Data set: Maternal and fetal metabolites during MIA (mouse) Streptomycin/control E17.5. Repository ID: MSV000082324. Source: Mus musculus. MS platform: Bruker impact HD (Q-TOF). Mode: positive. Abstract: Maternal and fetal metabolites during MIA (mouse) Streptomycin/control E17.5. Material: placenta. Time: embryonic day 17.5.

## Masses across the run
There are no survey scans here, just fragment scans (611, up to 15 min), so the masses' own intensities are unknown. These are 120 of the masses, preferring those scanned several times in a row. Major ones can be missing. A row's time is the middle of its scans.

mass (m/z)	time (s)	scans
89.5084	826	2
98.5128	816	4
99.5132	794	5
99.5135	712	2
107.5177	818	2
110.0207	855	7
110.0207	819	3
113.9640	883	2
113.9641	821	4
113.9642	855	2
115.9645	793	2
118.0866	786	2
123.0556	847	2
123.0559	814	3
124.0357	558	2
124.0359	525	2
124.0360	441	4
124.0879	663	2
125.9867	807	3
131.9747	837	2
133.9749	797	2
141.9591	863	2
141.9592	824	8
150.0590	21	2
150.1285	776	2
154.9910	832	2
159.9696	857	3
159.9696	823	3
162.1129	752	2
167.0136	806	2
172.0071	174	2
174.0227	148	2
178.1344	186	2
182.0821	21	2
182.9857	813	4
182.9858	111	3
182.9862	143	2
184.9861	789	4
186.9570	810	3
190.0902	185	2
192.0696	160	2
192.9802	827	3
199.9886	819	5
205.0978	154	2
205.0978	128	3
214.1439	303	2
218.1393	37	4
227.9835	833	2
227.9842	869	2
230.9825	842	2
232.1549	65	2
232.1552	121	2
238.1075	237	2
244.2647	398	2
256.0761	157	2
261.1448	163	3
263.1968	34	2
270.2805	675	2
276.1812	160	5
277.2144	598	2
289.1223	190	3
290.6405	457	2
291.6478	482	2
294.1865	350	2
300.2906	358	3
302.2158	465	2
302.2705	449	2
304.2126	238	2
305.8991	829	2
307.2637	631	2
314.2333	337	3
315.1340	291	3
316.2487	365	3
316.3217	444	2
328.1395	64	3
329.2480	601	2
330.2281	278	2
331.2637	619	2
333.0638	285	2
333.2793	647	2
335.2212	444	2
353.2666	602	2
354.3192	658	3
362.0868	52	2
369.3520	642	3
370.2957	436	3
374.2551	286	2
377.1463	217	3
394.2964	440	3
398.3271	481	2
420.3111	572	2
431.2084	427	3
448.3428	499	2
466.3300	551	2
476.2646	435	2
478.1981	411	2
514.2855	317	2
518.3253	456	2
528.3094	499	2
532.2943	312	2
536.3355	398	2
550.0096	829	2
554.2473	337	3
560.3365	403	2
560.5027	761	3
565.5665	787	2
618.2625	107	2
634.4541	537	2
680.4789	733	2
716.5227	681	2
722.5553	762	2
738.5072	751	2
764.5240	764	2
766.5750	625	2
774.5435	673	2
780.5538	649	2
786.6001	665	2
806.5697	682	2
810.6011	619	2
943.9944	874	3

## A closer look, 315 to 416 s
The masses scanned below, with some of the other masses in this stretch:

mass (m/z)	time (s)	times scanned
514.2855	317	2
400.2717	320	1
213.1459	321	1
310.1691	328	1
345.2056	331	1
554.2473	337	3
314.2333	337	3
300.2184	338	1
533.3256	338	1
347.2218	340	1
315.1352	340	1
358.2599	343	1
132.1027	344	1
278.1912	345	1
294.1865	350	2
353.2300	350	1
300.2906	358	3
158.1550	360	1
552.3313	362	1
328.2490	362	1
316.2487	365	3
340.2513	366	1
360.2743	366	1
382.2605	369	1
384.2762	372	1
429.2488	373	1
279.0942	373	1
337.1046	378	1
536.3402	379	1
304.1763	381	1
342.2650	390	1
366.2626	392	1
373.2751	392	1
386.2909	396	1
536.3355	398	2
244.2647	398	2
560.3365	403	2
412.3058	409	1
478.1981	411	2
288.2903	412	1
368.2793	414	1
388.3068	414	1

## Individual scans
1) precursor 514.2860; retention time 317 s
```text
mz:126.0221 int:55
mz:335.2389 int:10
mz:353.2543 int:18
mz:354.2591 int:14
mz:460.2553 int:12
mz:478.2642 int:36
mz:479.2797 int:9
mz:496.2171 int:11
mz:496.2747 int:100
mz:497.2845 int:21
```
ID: C26H44NO7S+; most likely C26H43NO7S as [M+H]+. No structure assigned. Confidence 0.72.
Possible structures for C26H43NO7S [M+H]+ (probability):
- 7-oxo-taurodeoxycholate, CC(CCC(=O)NCCS(=O)(=O)O)C1CCC2C3C(=O)CC4CC(O)CCC4(C)C3CC(O)C12C, p=0.19
- CC(CCC(=O)NCCS(=O)(=O)O)C1CCC2C3C(O)CC4CC(O)CCC4(C)C3CC(=O)C12C, p=0.04
- other, p=0.77
Fragment ions:
- 497.2845 = C26H43NO6S+•
- 496.2747 = C26H42NO6S+ (loss of H2O)
- 478.2642 = C26H40NO5S+ (loss of 2 H2O)
- 460.2553 = C26H38NO4S+ (loss of 3 H2O)
- 335.2389 = C24H31O+
- 126.0221 = C2H8NO3S+

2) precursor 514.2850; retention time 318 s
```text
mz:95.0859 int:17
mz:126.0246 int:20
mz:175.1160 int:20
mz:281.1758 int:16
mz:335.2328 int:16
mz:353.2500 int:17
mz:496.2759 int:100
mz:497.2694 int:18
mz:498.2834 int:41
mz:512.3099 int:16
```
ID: Best ion formula, uncertain: C26H44NO7S+.

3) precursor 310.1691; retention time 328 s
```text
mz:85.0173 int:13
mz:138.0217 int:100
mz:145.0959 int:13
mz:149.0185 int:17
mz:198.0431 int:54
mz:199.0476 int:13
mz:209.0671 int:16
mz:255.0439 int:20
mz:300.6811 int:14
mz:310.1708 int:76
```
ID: Formula candidates: C13H28NO5S+, score 0.12.

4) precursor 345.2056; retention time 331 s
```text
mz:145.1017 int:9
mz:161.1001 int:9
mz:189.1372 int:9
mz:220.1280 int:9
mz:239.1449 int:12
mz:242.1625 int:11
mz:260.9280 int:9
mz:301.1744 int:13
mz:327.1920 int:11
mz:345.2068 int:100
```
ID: Best ion formula, uncertain: C21H29O4+. A better scan would help confirm this.

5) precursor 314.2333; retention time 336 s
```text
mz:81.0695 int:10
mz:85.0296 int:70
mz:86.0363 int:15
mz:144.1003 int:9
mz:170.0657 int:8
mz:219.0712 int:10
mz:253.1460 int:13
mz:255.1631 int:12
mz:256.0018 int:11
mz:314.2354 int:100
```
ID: The ion is C17H32NO4+.

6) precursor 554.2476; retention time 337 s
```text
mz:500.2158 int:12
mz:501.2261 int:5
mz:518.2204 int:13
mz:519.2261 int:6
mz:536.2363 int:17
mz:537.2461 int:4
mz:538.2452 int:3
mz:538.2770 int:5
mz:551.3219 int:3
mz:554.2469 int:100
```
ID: Neutral losses: H2O to 536.2363, 3 H2O to 500.2158.

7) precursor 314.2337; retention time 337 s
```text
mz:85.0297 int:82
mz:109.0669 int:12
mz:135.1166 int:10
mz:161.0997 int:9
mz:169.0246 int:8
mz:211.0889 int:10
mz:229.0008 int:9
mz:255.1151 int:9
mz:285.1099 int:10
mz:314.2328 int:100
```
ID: Best ion formula, uncertain: C17H32NO4+. Confidence 0.58. Likely class: Fatty Acyls.
Fragment ions:
- 314.2328 = C17H32NO4+ (precursor)
- 135.1166 = C10H15+
- 85.0297 = C4H5O2+

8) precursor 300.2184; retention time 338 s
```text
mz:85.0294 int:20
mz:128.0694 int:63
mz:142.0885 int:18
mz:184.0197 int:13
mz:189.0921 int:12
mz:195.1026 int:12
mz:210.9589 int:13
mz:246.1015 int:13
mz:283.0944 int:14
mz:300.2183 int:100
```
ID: Best ion formula, uncertain: C16H30NO4+. A better scan would help confirm this.

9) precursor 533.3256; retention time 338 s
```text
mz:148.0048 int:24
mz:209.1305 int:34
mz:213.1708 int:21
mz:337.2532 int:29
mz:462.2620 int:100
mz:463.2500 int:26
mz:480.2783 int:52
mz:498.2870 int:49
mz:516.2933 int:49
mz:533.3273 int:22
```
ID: Best ion formula, uncertain: C26H49N2O7S+.

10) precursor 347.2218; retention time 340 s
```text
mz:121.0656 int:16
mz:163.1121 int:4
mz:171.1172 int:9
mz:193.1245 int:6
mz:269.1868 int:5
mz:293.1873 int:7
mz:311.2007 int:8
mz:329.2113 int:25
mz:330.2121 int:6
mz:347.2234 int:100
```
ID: Tentatively Corticosterone, CC12CCC(=O)C=C1CCC1C2C(O)CC2(C)C(C(=O)CO)CCC12 or a related isomer (C21H30O4, [M+H]+). Confidence 0.56.
Possible structures for C21H30O4 [M+H]+ (probability):
- Corticosterone, CC12CCC(=O)C=C1CCC1C2C(O)CC2(C)C(C(=O)CO)CCC12, p=0.26
- 11alpha,15alpha-Dihydroxypregn-4-ene-3,20-dione, CC(=O)C1CC(O)C2C3CCC4=CC(=O)CCC4(C)C3C(O)CC12C, p=0.11
- 21-Deoxycortisol, CC(=O)C1(O)CCC2C3CCC4=CC(=O)CCC4(C)C3C(O)CC21C, p=0.10
- CC12CCC(=O)CC1=CCC1C2C(O)CC2(C)C(C(=O)CO)CCC12, p=0.03
- other, p=0.50
Fragment ions:
- 347.2234 = C21H31O4+ (precursor)
- 329.2113 = C21H29O3+ (loss of H2O)
- 311.2007 = C21H27O2+ (loss of 2 H2O)
- 171.1172 = C13H15+
- 163.1121 = C11H15O+
- 121.0656 = C8H9O+

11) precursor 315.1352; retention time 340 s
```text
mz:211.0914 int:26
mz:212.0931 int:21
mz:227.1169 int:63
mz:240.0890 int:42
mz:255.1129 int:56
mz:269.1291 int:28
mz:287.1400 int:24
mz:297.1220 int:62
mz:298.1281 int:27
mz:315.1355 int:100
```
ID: C17H19N2O4+; most likely C17H18N2O4 as [M+H]+. No structure assigned.

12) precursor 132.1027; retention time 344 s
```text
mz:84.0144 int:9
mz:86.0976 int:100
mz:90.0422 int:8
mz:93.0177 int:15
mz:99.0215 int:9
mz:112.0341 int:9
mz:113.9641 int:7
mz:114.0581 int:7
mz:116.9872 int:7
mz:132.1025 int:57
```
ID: C6H14NO2+; most likely C6H13NO2 as [M+H]+. No structure assigned. Confidence 0.82. Likely class: Carboxylic acids and derivatives.
Possible structures for C6H13NO2 [M+H]+ (probability):
- Leucine, CC(C)CC(N)C(=O)O, p=0.15
- Isoleucine, CCC(C)C(N)C(=O)O, p=0.04
- other, p=0.81
Fragment ions:
- 132.1025 = C6H14NO2+ (precursor)
- 86.0976 = C5H12N+ (loss of CH2O2)

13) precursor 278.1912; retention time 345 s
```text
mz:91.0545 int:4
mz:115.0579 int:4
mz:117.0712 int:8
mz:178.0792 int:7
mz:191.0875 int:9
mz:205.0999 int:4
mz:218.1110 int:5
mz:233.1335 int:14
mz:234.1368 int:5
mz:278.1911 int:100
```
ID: The ion is C20H24N+. A better scan would help confirm this.

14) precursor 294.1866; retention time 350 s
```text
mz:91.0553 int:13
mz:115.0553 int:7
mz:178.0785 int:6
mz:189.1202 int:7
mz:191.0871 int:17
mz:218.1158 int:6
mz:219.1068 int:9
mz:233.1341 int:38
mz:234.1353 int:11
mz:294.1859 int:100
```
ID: The ion is C20H24NO+. Confidence 0.97.
Fragment ions:
- 294.1859 = C20H24NO+ (precursor)
- 233.1341 = C18H17+ (loss of C2H7NO)
- 191.0871 = C15H11+
- 178.0785 = C14H10+•
- 115.0553 = C9H7+
- 91.0553 = C7H7+

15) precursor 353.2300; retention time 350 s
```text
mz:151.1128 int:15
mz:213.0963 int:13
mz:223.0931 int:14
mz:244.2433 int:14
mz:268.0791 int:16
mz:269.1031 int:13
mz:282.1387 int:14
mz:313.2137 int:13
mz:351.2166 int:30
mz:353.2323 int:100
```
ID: Fragments with one fitting formula: 151.1128 C10H15O+.

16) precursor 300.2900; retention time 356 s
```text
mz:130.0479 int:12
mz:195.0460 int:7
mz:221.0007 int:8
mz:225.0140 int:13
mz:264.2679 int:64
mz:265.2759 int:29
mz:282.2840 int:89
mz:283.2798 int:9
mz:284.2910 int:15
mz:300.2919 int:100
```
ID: The ion is C18H38NO2+.

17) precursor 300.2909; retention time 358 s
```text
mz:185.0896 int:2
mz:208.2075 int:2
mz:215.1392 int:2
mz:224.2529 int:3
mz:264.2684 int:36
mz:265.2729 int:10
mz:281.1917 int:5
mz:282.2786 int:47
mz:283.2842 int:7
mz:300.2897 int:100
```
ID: The ion is C18H38NO2+. A better scan would help confirm this.

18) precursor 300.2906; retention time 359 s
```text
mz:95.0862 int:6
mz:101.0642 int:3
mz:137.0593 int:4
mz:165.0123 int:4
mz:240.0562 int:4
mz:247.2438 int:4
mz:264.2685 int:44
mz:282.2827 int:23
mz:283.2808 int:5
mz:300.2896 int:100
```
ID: C18H38NO2+; most likely C18H37NO2 as [M+H]+. No structure assigned. Confidence 0.87.
Fragment ions:
- 300.2896 = C18H38NO2+ (precursor)
- 264.2685 = C18H34N+ (loss of 2 H2O)
- 247.2438 = C18H31+ (loss of 2 H2O + NH3)
- 95.0862 = C7H11+

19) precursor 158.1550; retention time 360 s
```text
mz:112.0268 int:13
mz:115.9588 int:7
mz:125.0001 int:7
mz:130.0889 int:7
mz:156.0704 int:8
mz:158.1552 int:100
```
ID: Best ion formula, uncertain: C9H20NO+. A better scan would help confirm this.

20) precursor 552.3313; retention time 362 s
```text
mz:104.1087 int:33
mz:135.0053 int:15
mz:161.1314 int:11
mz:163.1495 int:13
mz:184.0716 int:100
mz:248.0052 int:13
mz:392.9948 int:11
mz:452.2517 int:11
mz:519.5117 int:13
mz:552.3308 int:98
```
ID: Best ion formula, uncertain: C26H51NO9P+.

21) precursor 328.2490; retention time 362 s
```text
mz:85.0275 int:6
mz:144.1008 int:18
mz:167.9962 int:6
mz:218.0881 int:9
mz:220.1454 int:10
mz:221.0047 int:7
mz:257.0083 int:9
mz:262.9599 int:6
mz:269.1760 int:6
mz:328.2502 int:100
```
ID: Neutral losses: C3H9N to 269.1760.

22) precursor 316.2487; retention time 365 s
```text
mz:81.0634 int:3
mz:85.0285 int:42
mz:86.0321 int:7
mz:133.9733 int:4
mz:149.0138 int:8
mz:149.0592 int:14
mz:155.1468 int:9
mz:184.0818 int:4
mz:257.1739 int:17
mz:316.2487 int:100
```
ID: acylcarnitine; CAR 10:0; C17H33NO4; [M+H]+.
Fragment ions:
- 316.2487 = C17H34NO4+ (precursor)
- 85.0285 = C4H5O2+

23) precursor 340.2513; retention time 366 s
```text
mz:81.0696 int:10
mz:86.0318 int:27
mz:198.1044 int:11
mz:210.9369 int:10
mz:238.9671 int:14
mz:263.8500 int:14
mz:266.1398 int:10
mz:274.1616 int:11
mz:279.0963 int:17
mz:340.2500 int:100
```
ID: Fragments with one fitting formula: 81.0696 C6H9+.

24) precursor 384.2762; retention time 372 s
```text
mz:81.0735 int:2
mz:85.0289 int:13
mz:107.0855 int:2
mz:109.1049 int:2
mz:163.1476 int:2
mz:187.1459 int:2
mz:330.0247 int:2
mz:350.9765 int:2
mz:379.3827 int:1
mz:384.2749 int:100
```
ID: The ion is C21H38NO5+.

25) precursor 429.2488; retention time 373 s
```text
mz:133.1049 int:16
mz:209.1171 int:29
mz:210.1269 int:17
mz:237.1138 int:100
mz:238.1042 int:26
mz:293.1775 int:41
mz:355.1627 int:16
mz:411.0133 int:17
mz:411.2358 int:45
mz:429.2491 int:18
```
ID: Best ion formula, uncertain: C22H37O8+.

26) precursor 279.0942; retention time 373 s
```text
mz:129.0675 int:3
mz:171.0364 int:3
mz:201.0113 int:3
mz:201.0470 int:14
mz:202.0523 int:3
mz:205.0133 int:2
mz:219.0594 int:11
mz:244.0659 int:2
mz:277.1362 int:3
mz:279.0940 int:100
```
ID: [M+H]+ of C18H15OP; best candidate, uncertain: Triphenylphosphine oxide, O=P(c1ccccc1)(c1ccccc1)c1ccccc1.

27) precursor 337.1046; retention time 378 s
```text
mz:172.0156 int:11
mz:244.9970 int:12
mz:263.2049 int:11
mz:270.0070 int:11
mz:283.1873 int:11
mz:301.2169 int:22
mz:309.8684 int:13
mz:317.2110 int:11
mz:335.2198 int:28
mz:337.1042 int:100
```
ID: Unassigned.

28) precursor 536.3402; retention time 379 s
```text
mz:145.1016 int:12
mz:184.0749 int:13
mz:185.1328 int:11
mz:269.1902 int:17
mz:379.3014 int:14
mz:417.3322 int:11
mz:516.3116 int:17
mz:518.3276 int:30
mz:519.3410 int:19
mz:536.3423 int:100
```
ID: Fragments with one fitting formula: 145.1016 C11H13+.

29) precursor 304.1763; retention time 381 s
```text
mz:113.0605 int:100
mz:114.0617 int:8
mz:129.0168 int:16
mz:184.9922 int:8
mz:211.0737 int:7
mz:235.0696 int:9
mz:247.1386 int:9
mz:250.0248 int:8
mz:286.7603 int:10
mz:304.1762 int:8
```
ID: [M+NH4]+ of C14H22O6; best candidate, uncertain: C=C(C)C(=O)OCCOCCOCCOC(=O)C(=C)C. A better scan would help confirm this. Confidence 0.51.
Possible structures for C14H22O6 [M+NH4]+ (probability):
- C=C(C)C(=O)OCCOCCOCCOC(=O)C(=C)C, p=0.51
- other, p=0.49
Fragment ions:
- 304.1762 = C14H26NO6+ (precursor)
- 113.0605 = C6H9O2+

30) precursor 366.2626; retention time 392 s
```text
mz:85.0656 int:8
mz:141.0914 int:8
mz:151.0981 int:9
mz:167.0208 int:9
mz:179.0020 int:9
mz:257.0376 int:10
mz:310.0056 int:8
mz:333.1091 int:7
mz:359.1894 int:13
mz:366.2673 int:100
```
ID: Best ion formula, uncertain: C21H36NO4+. A better scan would help confirm this.

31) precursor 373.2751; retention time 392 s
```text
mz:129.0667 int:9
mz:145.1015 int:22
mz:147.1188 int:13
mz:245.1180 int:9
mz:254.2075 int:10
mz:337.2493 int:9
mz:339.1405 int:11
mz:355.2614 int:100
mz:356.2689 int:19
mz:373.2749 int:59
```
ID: The ion is C24H37O3+.

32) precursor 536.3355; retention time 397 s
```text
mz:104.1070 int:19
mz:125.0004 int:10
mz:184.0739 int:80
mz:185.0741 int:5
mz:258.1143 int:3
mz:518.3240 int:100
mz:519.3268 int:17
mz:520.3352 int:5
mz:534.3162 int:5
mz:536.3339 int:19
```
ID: C26H51NO8P+; most likely C26H50NO8P as [M+H]+. No structure assigned. Confidence 0.80. Likely class: Glycerophospholipids.
Fragment ions:
- 536.3339 = C26H51NO8P+ (precursor)
- 518.3240 = C26H49NO7P+ (loss of H2O)
- 184.0739 = C5H15NO4P+
- 125.0004 = C2H6O4P+
- 104.1070 = C5H14NO+

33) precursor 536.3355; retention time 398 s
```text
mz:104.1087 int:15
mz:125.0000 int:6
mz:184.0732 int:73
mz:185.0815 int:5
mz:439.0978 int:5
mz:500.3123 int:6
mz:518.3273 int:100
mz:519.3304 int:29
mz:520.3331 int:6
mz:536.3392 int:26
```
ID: Best ion formula, uncertain: C26H51NO8P+. This ion alone may not settle the call. Confidence 0.64.
Fragment ions:
- 536.3392 = C26H51NO8P+ (precursor)
- 518.3273 = C26H49NO7P+ (loss of H2O)
- 185.0815 = C9H13O4+
- 184.0732 = C5H15NO4P+
- 125.0000 = C2H6O4P+

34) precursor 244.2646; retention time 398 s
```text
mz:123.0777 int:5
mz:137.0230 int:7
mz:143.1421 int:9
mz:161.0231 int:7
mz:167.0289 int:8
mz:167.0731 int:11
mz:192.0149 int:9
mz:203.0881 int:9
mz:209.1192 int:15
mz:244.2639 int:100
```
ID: Best ion formula, uncertain: C15H34NO+.

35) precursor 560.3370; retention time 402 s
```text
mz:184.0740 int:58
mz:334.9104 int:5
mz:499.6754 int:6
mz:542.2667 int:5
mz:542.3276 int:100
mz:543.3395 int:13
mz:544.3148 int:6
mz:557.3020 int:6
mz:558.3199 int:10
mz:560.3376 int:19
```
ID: Probably LPC 20:4;O, C28H50NO8P, as [M+H]+. Confidence 0.73.
Fragment ions:
- 560.3376 = C28H51NO8P+ (precursor)
- 542.3276 = C28H49NO7P+ (loss of H2O)
- 184.0740 = C5H15NO4P+

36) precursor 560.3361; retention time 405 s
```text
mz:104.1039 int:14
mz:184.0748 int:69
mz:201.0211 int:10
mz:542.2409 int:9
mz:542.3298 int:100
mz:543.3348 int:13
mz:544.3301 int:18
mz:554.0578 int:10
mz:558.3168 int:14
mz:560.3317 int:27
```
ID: Best ion formula, uncertain: C28H51NO8P+.

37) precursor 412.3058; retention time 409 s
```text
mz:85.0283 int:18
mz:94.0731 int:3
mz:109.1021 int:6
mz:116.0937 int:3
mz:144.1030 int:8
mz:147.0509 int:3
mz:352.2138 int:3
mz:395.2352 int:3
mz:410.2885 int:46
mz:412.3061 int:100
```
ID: Best ion formula, uncertain: C23H42NO5+.

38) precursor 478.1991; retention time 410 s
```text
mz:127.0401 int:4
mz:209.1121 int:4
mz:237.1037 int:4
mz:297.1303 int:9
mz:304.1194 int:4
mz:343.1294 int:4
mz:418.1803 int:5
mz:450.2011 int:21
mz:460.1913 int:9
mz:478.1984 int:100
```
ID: Best ion formula, uncertain: C26H28N3O6+. A better scan would help confirm this.

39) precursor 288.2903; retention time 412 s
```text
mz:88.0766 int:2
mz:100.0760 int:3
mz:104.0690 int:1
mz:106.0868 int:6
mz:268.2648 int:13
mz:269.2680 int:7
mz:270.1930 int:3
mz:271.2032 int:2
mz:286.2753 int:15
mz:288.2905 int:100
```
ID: The ion is C17H38NO2+.

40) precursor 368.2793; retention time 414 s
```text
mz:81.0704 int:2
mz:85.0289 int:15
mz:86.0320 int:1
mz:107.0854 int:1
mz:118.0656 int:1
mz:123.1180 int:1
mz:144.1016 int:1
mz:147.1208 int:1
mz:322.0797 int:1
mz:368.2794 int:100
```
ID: Best ion formula, uncertain: C21H38NO4+. A better scan would help confirm this. Confidence 0.82.
Fragment ions:
- 368.2794 = C21H38NO4+ (precursor)
- 144.1016 = C7H14NO2+
- 123.1180 = C9H15+
- 118.0656 = C8H8N+
- 107.0854 = C8H11+
- 85.0289 = C4H5O2+
- 81.0704 = C6H9+

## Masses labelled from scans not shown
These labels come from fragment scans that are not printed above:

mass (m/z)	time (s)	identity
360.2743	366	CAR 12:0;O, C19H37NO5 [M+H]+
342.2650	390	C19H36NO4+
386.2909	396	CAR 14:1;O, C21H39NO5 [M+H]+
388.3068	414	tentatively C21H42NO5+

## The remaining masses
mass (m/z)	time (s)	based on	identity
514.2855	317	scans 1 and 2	probably C26H43NO7S [M+H]+
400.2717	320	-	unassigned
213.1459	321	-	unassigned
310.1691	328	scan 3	unassigned
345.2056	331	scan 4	tentatively C21H29O4+
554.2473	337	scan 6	unassigned
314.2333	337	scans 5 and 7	probably C17H32NO4+
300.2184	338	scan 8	tentatively C16H30NO4+
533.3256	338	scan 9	tentatively C26H49N2O7S+
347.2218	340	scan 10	tentatively Corticosterone or an isomer, C21H30O4 [M+H]+
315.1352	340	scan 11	probably C17H18N2O4 [M+H]+
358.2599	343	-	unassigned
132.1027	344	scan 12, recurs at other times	probably C6H13NO2 [M+H]+ (perhaps background, or a peak's tail)
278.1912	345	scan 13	probably C20H24N+
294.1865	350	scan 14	C20H24NO+
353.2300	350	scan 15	unassigned
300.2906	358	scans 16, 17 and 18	probably C18H37NO2 [M+H]+
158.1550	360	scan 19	tentatively C9H20NO+
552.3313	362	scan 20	tentatively C26H51NO9P+
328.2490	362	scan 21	unassigned
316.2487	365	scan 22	CAR 10:0, C17H33NO4 [M+H]+
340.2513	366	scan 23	unassigned
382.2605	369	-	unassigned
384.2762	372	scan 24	probably C21H38NO5+
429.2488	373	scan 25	tentatively C22H37O8+
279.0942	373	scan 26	tentatively Triphenylphosphine oxide, C18H15OP [M+H]+, usually a lab contaminant
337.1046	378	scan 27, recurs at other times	unassigned (perhaps background, or a peak's tail)
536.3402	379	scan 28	unassigned
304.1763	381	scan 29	tentatively C=C(C)C(=O)OCCOCCOCCOC(=O)C(=C)C, C14H22O6 [M+NH4]+, usually a lab contaminant
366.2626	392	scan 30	tentatively C21H36NO4+
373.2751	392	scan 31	probably C24H37O3+
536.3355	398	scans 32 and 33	probably C26H50NO8P [M+H]+
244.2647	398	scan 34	tentatively C15H34NO+
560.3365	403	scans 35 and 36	likely LPC 20:4;O, C28H50NO8P [M+H]+
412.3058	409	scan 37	tentatively C23H42NO5+
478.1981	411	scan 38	tentatively C26H28N3O6+
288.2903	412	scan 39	probably C17H38NO2+
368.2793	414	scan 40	tentatively C21H38NO4+